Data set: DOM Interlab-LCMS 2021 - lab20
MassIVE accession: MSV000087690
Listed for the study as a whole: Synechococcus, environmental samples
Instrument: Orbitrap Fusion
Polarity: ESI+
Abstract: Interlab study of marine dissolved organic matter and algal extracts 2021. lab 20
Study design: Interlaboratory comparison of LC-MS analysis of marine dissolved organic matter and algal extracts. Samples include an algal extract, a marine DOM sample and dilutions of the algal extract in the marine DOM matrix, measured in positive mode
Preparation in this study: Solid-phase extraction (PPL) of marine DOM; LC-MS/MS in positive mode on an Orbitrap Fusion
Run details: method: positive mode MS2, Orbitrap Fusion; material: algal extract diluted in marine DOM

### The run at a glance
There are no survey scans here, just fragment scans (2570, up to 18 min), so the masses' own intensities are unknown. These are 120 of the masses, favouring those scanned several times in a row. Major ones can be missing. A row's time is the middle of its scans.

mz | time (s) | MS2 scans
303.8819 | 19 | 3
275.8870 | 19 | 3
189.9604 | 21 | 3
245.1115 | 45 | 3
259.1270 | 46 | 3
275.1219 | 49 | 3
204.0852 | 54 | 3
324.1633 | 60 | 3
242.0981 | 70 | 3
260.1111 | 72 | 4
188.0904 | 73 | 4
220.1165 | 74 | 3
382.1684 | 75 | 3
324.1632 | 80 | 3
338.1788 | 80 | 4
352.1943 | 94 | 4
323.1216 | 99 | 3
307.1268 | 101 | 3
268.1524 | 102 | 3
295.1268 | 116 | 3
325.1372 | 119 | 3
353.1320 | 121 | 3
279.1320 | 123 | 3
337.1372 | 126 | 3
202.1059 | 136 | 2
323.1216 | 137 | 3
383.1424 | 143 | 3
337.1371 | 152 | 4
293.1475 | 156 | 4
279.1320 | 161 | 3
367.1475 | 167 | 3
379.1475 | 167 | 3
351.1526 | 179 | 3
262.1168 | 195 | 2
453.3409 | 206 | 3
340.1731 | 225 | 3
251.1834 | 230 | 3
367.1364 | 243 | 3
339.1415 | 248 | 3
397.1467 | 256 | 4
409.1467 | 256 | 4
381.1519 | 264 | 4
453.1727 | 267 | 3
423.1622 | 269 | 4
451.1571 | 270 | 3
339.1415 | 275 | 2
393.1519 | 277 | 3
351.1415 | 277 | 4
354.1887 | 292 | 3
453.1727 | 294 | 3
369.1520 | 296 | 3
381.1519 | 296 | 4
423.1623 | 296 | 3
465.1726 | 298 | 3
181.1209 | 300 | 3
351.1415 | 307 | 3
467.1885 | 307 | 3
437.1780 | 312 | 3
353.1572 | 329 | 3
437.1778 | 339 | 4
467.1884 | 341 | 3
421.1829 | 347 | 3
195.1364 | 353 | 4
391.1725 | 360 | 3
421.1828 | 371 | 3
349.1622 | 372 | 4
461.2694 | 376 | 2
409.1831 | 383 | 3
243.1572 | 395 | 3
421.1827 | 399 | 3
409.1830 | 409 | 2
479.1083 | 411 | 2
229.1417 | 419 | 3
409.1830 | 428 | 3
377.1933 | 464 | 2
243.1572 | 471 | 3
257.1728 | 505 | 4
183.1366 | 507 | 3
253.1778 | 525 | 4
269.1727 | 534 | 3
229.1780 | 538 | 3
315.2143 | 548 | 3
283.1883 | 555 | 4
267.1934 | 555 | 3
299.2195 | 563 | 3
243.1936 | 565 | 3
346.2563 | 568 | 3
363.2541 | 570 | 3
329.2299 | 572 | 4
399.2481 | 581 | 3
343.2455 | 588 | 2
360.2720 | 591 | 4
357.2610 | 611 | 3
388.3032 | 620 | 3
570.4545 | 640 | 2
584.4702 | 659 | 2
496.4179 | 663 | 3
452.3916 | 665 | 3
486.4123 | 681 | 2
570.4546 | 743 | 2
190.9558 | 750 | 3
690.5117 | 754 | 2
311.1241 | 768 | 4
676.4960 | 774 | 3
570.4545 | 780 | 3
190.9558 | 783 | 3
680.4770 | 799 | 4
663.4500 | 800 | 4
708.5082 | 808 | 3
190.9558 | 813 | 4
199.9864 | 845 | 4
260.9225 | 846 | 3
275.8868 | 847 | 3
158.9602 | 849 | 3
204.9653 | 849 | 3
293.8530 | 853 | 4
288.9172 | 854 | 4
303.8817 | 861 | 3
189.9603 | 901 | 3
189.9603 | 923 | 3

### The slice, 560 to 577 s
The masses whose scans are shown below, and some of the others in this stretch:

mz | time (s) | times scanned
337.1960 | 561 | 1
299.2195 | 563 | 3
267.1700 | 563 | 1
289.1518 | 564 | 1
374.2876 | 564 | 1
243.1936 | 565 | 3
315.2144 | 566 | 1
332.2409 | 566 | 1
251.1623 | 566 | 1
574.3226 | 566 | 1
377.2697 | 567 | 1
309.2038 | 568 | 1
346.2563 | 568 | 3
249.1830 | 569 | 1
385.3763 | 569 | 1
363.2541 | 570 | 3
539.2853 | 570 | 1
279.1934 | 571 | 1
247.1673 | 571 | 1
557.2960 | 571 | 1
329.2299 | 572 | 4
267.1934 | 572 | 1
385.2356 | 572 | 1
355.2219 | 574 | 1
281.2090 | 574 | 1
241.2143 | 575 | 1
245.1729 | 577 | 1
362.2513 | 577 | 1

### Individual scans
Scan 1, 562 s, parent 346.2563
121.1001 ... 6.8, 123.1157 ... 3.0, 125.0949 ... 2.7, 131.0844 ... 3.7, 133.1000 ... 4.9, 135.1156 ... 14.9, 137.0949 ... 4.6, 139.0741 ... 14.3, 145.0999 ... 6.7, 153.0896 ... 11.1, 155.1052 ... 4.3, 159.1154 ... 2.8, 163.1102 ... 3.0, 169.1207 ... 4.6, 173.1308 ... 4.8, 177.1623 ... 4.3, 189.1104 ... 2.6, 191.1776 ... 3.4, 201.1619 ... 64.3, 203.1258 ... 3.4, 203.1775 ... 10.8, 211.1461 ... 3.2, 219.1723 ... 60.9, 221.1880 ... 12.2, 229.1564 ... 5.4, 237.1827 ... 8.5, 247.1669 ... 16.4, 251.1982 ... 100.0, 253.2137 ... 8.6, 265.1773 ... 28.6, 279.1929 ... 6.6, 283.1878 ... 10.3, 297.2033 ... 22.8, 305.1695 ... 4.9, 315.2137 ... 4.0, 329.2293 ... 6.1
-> The ion is C18H36NO5+.
Peak assignments:
121.1001: C9H13+
133.1000: C10H13+
135.1156: C10H15+
137.0949: C9H13O+
139.0741: C8H11O2+
145.0999: C11H13+
153.0896: C9H13O2+
155.1052: C9H15O2+
169.1207: C10H17O2+
173.1308: C13H17+
177.1623: C13H21+
201.1619: C15H21+
203.1775: C15H23+
219.1723: C15H23O+
221.1880: C15H25O+
229.1564: C16H21O+
237.1827: C15H25O2+
247.1669: C16H23O2+
251.1982: C16H27O2+
253.2137: C16H29O2+ (C2H7NO3 lost)
265.1773: C16H25O3+
279.1929: C17H27O3+
283.1878: C16H27O4+
297.2033: C17H29O4+
315.2137: C17H31O5+ (CH5N lost)
329.2293: C18H33O5+ (NH3 lost)

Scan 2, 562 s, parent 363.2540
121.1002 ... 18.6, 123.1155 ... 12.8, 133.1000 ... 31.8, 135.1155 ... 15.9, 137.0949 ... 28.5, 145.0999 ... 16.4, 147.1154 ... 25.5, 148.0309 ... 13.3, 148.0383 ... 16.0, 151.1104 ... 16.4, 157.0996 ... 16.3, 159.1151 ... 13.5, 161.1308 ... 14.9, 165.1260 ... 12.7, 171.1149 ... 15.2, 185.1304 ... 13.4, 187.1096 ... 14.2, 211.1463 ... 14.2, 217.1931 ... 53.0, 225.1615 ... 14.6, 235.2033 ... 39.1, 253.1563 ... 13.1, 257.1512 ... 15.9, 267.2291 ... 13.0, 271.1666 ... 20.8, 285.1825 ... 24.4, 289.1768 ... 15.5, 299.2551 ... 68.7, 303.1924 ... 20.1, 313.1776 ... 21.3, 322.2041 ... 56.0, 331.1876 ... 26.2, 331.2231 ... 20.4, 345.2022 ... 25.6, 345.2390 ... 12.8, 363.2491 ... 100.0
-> Ion formula probably C19H39O4S+. Another ion of the same compound would help confirm this.

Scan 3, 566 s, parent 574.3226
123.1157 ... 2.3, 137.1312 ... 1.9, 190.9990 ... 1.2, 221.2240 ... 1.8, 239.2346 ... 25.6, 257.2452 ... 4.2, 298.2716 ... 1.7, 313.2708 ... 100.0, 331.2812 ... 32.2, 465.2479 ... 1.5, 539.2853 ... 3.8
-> Tentatively the lipid SQMG 16:0 (C25H48O11S, [M+NH4]+).
Peak assignments:
239.2346: C16H31O+
257.2452: C16H33O2+
313.2708: C19H37O3+
331.2812: C19H39O4+

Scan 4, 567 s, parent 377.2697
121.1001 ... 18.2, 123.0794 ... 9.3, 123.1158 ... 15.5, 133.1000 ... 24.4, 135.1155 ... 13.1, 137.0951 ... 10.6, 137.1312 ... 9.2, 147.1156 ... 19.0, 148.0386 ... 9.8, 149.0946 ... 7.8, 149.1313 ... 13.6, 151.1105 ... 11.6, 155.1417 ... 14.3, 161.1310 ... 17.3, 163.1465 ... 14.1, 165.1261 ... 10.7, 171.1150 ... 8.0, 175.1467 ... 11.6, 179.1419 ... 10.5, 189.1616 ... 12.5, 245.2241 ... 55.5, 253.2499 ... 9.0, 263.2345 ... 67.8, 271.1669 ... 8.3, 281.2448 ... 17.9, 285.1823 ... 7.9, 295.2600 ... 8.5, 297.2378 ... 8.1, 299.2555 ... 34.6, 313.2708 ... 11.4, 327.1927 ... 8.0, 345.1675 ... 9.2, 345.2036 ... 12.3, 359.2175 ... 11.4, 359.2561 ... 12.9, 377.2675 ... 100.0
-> Tentative formulas, best first: C20H41O4S+ 0.84. If right, neutral C20H40O4S, [M+H]+. Under C20H41O4S+: fragment formulas: 313.2708 C19H37O3+, 299.2555 C18H35O3+, 295.2600 C19H35O2+, 281.2448 C18H33O2+, 263.2345 C18H31O+, 253.2499 C17H33O+, 245.2241 C18H29+, 189.1616 C14H21+, 179.1419 C12H19O+, 175.1467 C13H19+, 171.1150 C13H15+, 165.1261 C11H17O+, 163.1465 C12H19+, 161.1310 C12H17+, 155.1417 C10H19O+, 151.1105 C10H15O+, 149.1313 C11H17+, 149.0946 C10H13O+, 147.1156 C11H15+, 137.1312 C10H17+, 137.0951 C9H13O+, 135.1155 C10H15+, 133.1000 C10H13+, 123.1158 C9H15+, 123.0794 C8H11O+, 121.1001 C9H13+. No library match.

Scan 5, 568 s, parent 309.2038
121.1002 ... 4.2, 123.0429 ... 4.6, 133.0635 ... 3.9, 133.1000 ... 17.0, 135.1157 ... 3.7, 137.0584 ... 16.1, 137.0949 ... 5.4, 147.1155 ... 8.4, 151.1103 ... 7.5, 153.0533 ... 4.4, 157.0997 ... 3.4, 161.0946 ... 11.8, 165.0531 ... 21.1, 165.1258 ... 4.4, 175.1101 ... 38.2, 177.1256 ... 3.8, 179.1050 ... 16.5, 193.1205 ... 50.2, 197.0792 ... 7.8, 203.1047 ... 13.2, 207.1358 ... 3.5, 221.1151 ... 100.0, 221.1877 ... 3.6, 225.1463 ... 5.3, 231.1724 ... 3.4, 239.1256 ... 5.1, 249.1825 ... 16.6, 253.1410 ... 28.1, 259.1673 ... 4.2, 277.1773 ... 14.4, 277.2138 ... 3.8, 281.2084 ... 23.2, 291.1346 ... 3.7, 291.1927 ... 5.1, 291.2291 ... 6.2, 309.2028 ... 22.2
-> The ion is C18H29O4+.
Peak assignments:
121.1002: C9H13+
123.0429: C7H7O2+
133.1000: C10H13+
137.0584: C8H9O2+
137.0949: C9H13O+
147.1155: C11H15+
151.1103: C10H15O+
153.0533: C8H9O3+
161.0946: C11H13O+
165.0531: C9H9O3+
165.1258: C11H17O+
175.1101: C12H15O+
179.1050: C11H15O2+
193.1205: C12H17O2+
197.0792: C10H13O4+
221.1151: C13H17O3+ (C5H12O lost)
225.1463: C13H21O3+ (C5H8O lost)
239.1256: C13H19O4+ (C5H10 lost)
249.1825: C16H25O2+ (C2H4O2 lost)
253.1410: C14H21O4+ (C4H8 lost)
259.1673: C17H23O2+
277.1773: C17H25O3+ (CH4O lost)
281.2084: C17H29O3+ (CO lost)
291.1927: C18H27O3+ (H2O lost)
309.2028: C18H29O4+ precursor

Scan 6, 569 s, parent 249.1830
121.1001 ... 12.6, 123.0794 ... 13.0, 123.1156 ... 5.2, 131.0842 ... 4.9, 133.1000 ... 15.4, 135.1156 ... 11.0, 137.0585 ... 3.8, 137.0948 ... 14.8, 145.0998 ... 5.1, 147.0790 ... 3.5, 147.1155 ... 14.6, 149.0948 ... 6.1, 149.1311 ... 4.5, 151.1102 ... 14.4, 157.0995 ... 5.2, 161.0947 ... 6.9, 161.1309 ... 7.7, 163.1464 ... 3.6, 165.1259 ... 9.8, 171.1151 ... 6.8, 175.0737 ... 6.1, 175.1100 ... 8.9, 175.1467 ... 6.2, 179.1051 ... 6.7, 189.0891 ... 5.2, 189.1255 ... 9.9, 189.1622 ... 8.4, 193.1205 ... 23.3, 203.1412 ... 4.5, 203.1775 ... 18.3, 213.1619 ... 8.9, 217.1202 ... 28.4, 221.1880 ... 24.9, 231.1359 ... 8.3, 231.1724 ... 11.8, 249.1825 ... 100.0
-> The ion is C16H25O2+.
Peak assignments:
121.1001: C9H13+
123.0794: C8H11O+
123.1156: C9H15+
131.0842: C10H11+
133.1000: C10H13+
135.1156: C10H15+
137.0585: C8H9O2+
137.0948: C9H13O+
145.0998: C11H13+
147.0790: C10H11O+
147.1155: C11H15+
149.0948: C10H13O+
149.1311: C11H17+
151.1102: C10H15O+ (C6H10O lost)
161.0947: C11H13O+ (C5H12O lost)
161.1309: C12H17+ (C4H8O2 lost)
163.1464: C12H19+ (C4H6O2 lost)
165.1259: C11H17O+ (C5H8O lost)
171.1151: C13H15+
175.1100: C12H15O+ (C4H10O lost)
175.1467: C13H19+ (C3H6O2 lost)
179.1051: C11H15O2+ (C5H10 lost)
189.1255: C13H17O+ (C3H8O lost)
189.1622: C14H21+ (C2H4O2 lost)
193.1205: C12H17O2+ (C4H8 lost)
203.1412: C14H19O+ (C2H6O lost)
203.1775: C15H23+ (CH2O2 lost)
213.1619: C16H21+ (2 H2O lost)
221.1880: C15H25O+ (CO lost)
231.1724: C16H23O+ (H2O lost)
249.1825: C16H25O2+ precursor

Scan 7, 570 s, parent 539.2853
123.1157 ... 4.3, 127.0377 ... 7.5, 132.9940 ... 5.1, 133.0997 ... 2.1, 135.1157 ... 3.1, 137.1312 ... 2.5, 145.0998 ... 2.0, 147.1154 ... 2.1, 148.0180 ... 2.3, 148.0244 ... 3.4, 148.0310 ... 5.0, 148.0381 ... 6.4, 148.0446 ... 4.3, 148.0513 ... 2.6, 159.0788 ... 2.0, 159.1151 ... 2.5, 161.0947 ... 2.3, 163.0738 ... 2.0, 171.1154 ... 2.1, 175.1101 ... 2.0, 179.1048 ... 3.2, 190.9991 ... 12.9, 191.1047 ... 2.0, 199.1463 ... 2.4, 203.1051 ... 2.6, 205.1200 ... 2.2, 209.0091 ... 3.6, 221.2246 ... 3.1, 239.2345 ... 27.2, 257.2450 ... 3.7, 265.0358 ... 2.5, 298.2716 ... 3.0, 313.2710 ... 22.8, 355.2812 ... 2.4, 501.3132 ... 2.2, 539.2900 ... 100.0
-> Small ions: 171.1154 C13H15+, 159.1151 C12H15+, 159.0788 C11H11O+, 147.1154 C11H15+, 145.0998 C11H13+, 137.1312 C10H17+, 135.1157 C10H15+, 133.0997 C10H13+, 127.0377 C6H7O3+, 123.1157 C9H15+. No formula scored well. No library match.

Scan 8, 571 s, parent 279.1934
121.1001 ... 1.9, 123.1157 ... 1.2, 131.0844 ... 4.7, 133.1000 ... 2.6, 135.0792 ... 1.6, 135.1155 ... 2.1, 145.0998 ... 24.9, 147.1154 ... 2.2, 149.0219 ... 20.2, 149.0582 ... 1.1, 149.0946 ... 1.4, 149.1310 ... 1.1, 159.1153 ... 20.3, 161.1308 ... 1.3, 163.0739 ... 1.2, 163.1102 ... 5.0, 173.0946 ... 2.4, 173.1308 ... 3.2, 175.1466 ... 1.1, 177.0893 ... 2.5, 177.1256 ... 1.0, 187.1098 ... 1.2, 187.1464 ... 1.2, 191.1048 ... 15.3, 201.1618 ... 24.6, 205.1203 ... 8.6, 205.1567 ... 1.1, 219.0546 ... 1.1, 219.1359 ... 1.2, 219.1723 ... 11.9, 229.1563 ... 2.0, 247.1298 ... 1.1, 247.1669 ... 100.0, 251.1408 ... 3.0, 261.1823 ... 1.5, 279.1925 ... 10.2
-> The ion is C17H27O3+.
Peak assignments:
131.0844: C10H11+
145.0998: C11H13+
159.1153: C12H15+
163.1102: C11H15O+
191.1048: C12H15O2+ (C5H12O lost)
201.1618: C15H21+ (C2H6O3 lost)
205.1203: C13H17O2+ (C4H10O lost)
219.1723: C15H23O+ (C2H4O2 lost)
247.1669: C16H23O2+ (CH4O lost)
279.1925: C17H27O3+ precursor

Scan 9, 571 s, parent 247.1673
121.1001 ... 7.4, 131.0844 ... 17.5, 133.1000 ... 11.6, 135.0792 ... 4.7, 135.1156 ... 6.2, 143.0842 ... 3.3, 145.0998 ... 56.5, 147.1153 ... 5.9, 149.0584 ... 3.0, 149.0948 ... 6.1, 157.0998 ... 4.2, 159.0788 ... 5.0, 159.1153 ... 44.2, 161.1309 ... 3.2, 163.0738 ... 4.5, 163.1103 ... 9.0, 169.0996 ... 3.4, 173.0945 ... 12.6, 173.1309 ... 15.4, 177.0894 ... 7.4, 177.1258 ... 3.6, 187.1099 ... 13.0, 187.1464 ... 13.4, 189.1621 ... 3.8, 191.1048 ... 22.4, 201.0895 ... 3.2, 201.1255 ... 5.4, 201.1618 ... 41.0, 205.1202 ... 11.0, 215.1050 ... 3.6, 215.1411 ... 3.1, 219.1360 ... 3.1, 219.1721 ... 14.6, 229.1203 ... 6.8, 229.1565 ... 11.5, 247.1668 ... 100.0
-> The ion is C16H23O2+.
Peak assignments:
121.1001: C9H13+
131.0844: C10H11+
133.1000: C10H13+
135.0792: C9H11O+
135.1156: C10H15+
143.0842: C11H11+
145.0998: C11H13+
147.1153: C11H15+
149.0584: C9H9O2+ (C7H14 lost)
149.0948: C10H13O+ (C6H10O lost)
157.0998: C12H13+ (C4H10O2 lost)
159.0788: C11H11O+ (C5H12O lost)
159.1153: C12H15+ (C4H8O2 lost)
161.1309: C12H17+ (C4H6O2 lost)
163.0738: C10H11O2+ (C6H12 lost)
163.1103: C11H15O+ (C5H8O lost)
169.0996: C13H13+
173.0945: C12H13O+ (C4H10O lost)
173.1309: C13H17+ (C3H6O2 lost)
177.0894: C11H13O2+ (C5H10 lost)
177.1258: C12H17O+ (C4H6O lost)
187.1099: C13H15O+ (C3H8O lost)
187.1464: C14H19+ (C2H4O2 lost)
189.1621: C14H21+ (C2H2O2 lost)
191.1048: C12H15O2+ (C4H8 lost)
201.1255: C14H17O+ (C2H6O lost)
201.1618: C15H21+ (CH2O2 lost)
205.1202: C13H17O2+ (C3H6 lost)
215.1411: C15H19O+ (CH4O lost)
219.1360: C14H19O2+ (C2H4 lost)
219.1721: C15H23O+ (CO lost)
229.1565: C16H21O+ (H2O lost)
247.1668: C16H23O2+ precursor

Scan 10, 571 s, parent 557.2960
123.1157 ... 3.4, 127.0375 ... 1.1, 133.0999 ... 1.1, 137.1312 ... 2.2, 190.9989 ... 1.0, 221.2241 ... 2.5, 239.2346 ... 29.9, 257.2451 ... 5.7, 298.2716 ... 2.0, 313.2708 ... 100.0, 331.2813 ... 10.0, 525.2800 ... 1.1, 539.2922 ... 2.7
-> Elutes with scan 3, and together they fit one molecule, C25H48O11S, as [M+NH4]+ there and [M+H]+ here. Tentatively the lipid SQMG 16:0 (C25H48O11S, [M+H]+).
Peak assignments:
239.2346: C16H31O+
257.2451: C16H33O2+
313.2708: C19H37O3+
331.2813: C19H39O4+

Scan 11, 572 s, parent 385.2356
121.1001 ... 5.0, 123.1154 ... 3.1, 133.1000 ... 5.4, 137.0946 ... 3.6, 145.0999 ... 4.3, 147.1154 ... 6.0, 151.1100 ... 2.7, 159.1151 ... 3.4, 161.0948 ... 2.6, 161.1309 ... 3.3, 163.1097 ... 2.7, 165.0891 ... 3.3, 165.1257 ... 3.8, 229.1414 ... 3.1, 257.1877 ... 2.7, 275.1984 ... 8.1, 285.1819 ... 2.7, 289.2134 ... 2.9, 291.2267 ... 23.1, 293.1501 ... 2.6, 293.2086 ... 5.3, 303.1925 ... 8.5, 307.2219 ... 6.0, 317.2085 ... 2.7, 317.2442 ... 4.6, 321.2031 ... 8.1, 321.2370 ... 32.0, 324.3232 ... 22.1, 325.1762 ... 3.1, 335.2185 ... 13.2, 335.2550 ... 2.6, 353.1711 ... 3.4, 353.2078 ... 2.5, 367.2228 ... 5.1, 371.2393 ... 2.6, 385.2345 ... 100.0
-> Ion formula probably C19H38NaO4S+. This scan alone may not settle the call.
Peak assignments:
121.1001: C9H13+
123.1154: C9H15+
133.1000: C10H13+
137.0946: C9H13O+
145.0999: C11H13+
147.1154: C11H15+
151.1100: C10H15O+
159.1151: C12H15+
161.0948: C11H13O+
161.1309: C12H17+
163.1097: C11H15O+
165.0891: C10H13O2+
165.1257: C11H17O+
229.1414: C12H21O4+
291.2267: C17H32NaO2+ (C2H6O2S lost)
307.2219: C17H32NaO3+ (C2H6OS lost)
321.2370: C18H34NaO3+ (CH4OS lost)
385.2345: C19H38NaO4S+ precursor

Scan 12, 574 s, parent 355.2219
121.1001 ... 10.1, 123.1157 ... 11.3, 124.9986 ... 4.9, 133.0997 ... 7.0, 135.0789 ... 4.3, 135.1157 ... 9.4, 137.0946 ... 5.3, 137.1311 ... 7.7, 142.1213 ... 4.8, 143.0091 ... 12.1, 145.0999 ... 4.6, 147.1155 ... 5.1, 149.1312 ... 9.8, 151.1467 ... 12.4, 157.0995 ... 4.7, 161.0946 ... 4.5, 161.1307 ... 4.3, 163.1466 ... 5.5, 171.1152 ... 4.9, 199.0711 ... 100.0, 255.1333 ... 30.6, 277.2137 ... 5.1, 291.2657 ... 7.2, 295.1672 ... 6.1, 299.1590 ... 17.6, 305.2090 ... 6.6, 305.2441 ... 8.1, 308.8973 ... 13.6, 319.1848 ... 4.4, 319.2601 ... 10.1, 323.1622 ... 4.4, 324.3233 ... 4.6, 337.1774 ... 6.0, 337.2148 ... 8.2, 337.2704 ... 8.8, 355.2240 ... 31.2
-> Ion formula probably C23H31O3+. Much of the strong signal is not assigned to this ion.

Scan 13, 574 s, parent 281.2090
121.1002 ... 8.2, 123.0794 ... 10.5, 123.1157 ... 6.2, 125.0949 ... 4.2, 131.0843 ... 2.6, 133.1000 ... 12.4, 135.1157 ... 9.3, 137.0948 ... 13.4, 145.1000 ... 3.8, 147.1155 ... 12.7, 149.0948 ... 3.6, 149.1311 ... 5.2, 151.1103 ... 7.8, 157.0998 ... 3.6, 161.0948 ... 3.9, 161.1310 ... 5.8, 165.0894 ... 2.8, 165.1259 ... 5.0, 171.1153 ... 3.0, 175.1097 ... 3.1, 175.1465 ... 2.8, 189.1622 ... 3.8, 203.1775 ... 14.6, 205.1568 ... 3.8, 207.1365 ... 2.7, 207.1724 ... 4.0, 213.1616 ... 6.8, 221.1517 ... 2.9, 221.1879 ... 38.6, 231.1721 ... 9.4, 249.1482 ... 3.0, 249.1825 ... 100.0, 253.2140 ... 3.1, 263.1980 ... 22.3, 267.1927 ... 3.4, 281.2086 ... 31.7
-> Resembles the [M+H]+ spectrum of Methyl jasmonate (CCC=CCC1C(=O)CCC1CC(=O)OC, m/z 225.1485); the precursor differs by +C4H8. Ion C17H29O3+, neutral C17H28O3. The scaffold is a hypothesis.
Peak assignments:
121.1002: C9H13+
123.0794: C8H11O+
123.1157: C9H15+
131.0843: C10H11+
133.1000: C10H13+
135.1157: C10H15+
147.1155: C11H15+
149.0948: C10H13O+
149.1311: C11H17+
151.1103: C10H15O+
161.1310: C12H17+
165.0894: C10H13O2+
165.1259: C11H17O+
175.1465: C13H19+
189.1622: C14H21+ (C3H8O3 lost)
203.1775: C15H23+ (C2H6O3 lost)
205.1568: C14H21O+ (C3H8O2 lost)
207.1365: C13H19O2+ (C4H10O lost)
207.1724: C14H23O+ (C3H6O2 lost)
221.1517: C14H21O2+ (C3H8O lost)
221.1879: C15H25O+ (C2H4O2 lost)
231.1721: C16H23O+
249.1825: C16H25O2+ (CH4O lost)
263.1980: C17H27O2+ (H2O lost)
281.2086: C17H29O3+ precursor

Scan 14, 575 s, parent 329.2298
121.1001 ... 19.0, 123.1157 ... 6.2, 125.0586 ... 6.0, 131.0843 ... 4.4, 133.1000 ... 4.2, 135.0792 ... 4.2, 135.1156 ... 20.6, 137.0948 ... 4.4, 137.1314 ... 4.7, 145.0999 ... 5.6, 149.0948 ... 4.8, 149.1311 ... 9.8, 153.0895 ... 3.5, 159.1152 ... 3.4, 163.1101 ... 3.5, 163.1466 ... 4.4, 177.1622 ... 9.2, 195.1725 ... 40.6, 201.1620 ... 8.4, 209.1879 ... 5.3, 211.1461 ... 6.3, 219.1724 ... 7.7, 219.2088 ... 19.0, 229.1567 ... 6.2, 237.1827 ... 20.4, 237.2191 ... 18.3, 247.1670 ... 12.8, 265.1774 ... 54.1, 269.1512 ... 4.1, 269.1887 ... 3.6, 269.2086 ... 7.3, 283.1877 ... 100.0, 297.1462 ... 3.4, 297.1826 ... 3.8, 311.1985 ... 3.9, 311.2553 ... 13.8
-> Ion C18H33O5+, likely [M+H]+ of C18H32O5; structure open.
Peak assignments:
121.1001: C9H13+
123.1157: C9H15+
125.0586: C7H9O2+
131.0843: C10H11+
133.1000: C10H13+
135.0792: C9H11O+
135.1156: C10H15+
137.0948: C9H13O+
137.1314: C10H17+
145.0999: C11H13+
149.0948: C10H13O+
149.1311: C11H17+
163.1466: C12H19+
177.1622: C13H21+
195.1725: C13H23O+
201.1620: C15H21+
209.1879: C14H25O+
211.1461: C16H19+
219.1724: C15H23O+
219.2088: C16H27+
229.1567: C16H21O+
237.1827: C15H25O2+ (C3H8O3 lost)
237.2191: C16H29O+ (C2H4O4 lost)
247.1670: C16H23O2+
265.1774: C16H25O3+
269.2086: C16H29O3+ (C2H4O2 lost)
283.1877: C16H27O4+ (C2H6O lost)

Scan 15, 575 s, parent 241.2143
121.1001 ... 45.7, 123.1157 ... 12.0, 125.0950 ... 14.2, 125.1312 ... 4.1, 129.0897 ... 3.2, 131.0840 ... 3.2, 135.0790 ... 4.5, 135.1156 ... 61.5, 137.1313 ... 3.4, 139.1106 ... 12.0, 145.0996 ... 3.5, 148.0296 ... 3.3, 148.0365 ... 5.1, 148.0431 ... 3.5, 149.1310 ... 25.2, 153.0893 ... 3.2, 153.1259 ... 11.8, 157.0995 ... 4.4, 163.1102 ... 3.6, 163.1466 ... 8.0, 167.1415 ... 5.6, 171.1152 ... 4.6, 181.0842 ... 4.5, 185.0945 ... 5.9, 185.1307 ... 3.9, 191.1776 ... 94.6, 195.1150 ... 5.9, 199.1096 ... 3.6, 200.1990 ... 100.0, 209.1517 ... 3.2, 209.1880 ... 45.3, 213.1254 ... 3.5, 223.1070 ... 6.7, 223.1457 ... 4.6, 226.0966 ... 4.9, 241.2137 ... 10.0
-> The ion is C15H29O2+.
Peak assignments:
121.1001: C9H13+
123.1157: C9H15+
125.0950: C8H13O+
125.1312: C9H17+
139.1106: C9H15O+
153.1259: C10H17O+ (C5H12O lost)
163.1466: C12H19+
167.1415: C11H19O+ (C4H10O lost)
191.1776: C14H23+
209.1880: C14H25O+ (CH4O lost)
241.2137: C15H29O2+ precursor

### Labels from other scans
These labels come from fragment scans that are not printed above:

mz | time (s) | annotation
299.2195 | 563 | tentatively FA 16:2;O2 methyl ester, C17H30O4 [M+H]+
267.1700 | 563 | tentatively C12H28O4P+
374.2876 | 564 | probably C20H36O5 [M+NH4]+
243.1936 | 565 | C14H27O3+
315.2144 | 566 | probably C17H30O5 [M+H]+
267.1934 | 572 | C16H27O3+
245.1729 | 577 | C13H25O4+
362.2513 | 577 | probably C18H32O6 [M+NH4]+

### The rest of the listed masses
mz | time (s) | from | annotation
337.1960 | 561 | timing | probably [M+Na]+ of the molecule that gives 315.2144 (C17H30O5)
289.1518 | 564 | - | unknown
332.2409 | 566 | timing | probably [M+NH4]+ of the molecule that gives 315.2144 (C17H30O5)
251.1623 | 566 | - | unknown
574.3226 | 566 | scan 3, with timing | probably [M+NH4]+ of the molecule that gives 557.2960 (tentatively SQMG 16:0)
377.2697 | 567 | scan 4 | unknown
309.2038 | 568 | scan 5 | C18H29O4+
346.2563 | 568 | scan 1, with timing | probably [M+NH4]+ of the molecule that gives 329.2299 (C18H32O5)
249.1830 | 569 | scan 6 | C16H25O2+
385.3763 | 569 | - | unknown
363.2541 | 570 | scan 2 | tentatively C19H39O4S+
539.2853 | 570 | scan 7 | unknown
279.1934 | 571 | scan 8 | C17H27O3+
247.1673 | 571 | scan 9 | C16H23O2+
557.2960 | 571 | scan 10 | tentatively SQMG 16:0, C25H48O11S [M+H]+
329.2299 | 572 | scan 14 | probably C18H32O5 [M+H]+
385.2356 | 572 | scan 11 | tentatively C19H38NaO4S+
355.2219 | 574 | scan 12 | tentatively C23H31O3+ (the spectrum may be mixed)
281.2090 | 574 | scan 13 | probably C17H28O3 [M+H]+
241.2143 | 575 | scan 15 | C15H29O2+

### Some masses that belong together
- At 566 s, 3 masses probably come from one molecule, C17H30O5: 315.2144 [M+H]+, 337.1960 [M+Na]+ and 332.2409 [M+NH4]+.
- At 571 s, 2 masses probably come from one molecule, tentatively SQMG 16:0 (C25H48O11S): 557.2960 [M+H]+ and 574.3226 [M+NH4]+.
- At 572 s, 2 masses probably come from one molecule, C18H32O5: 329.2299 [M+H]+ and 346.2563 [M+NH4]+.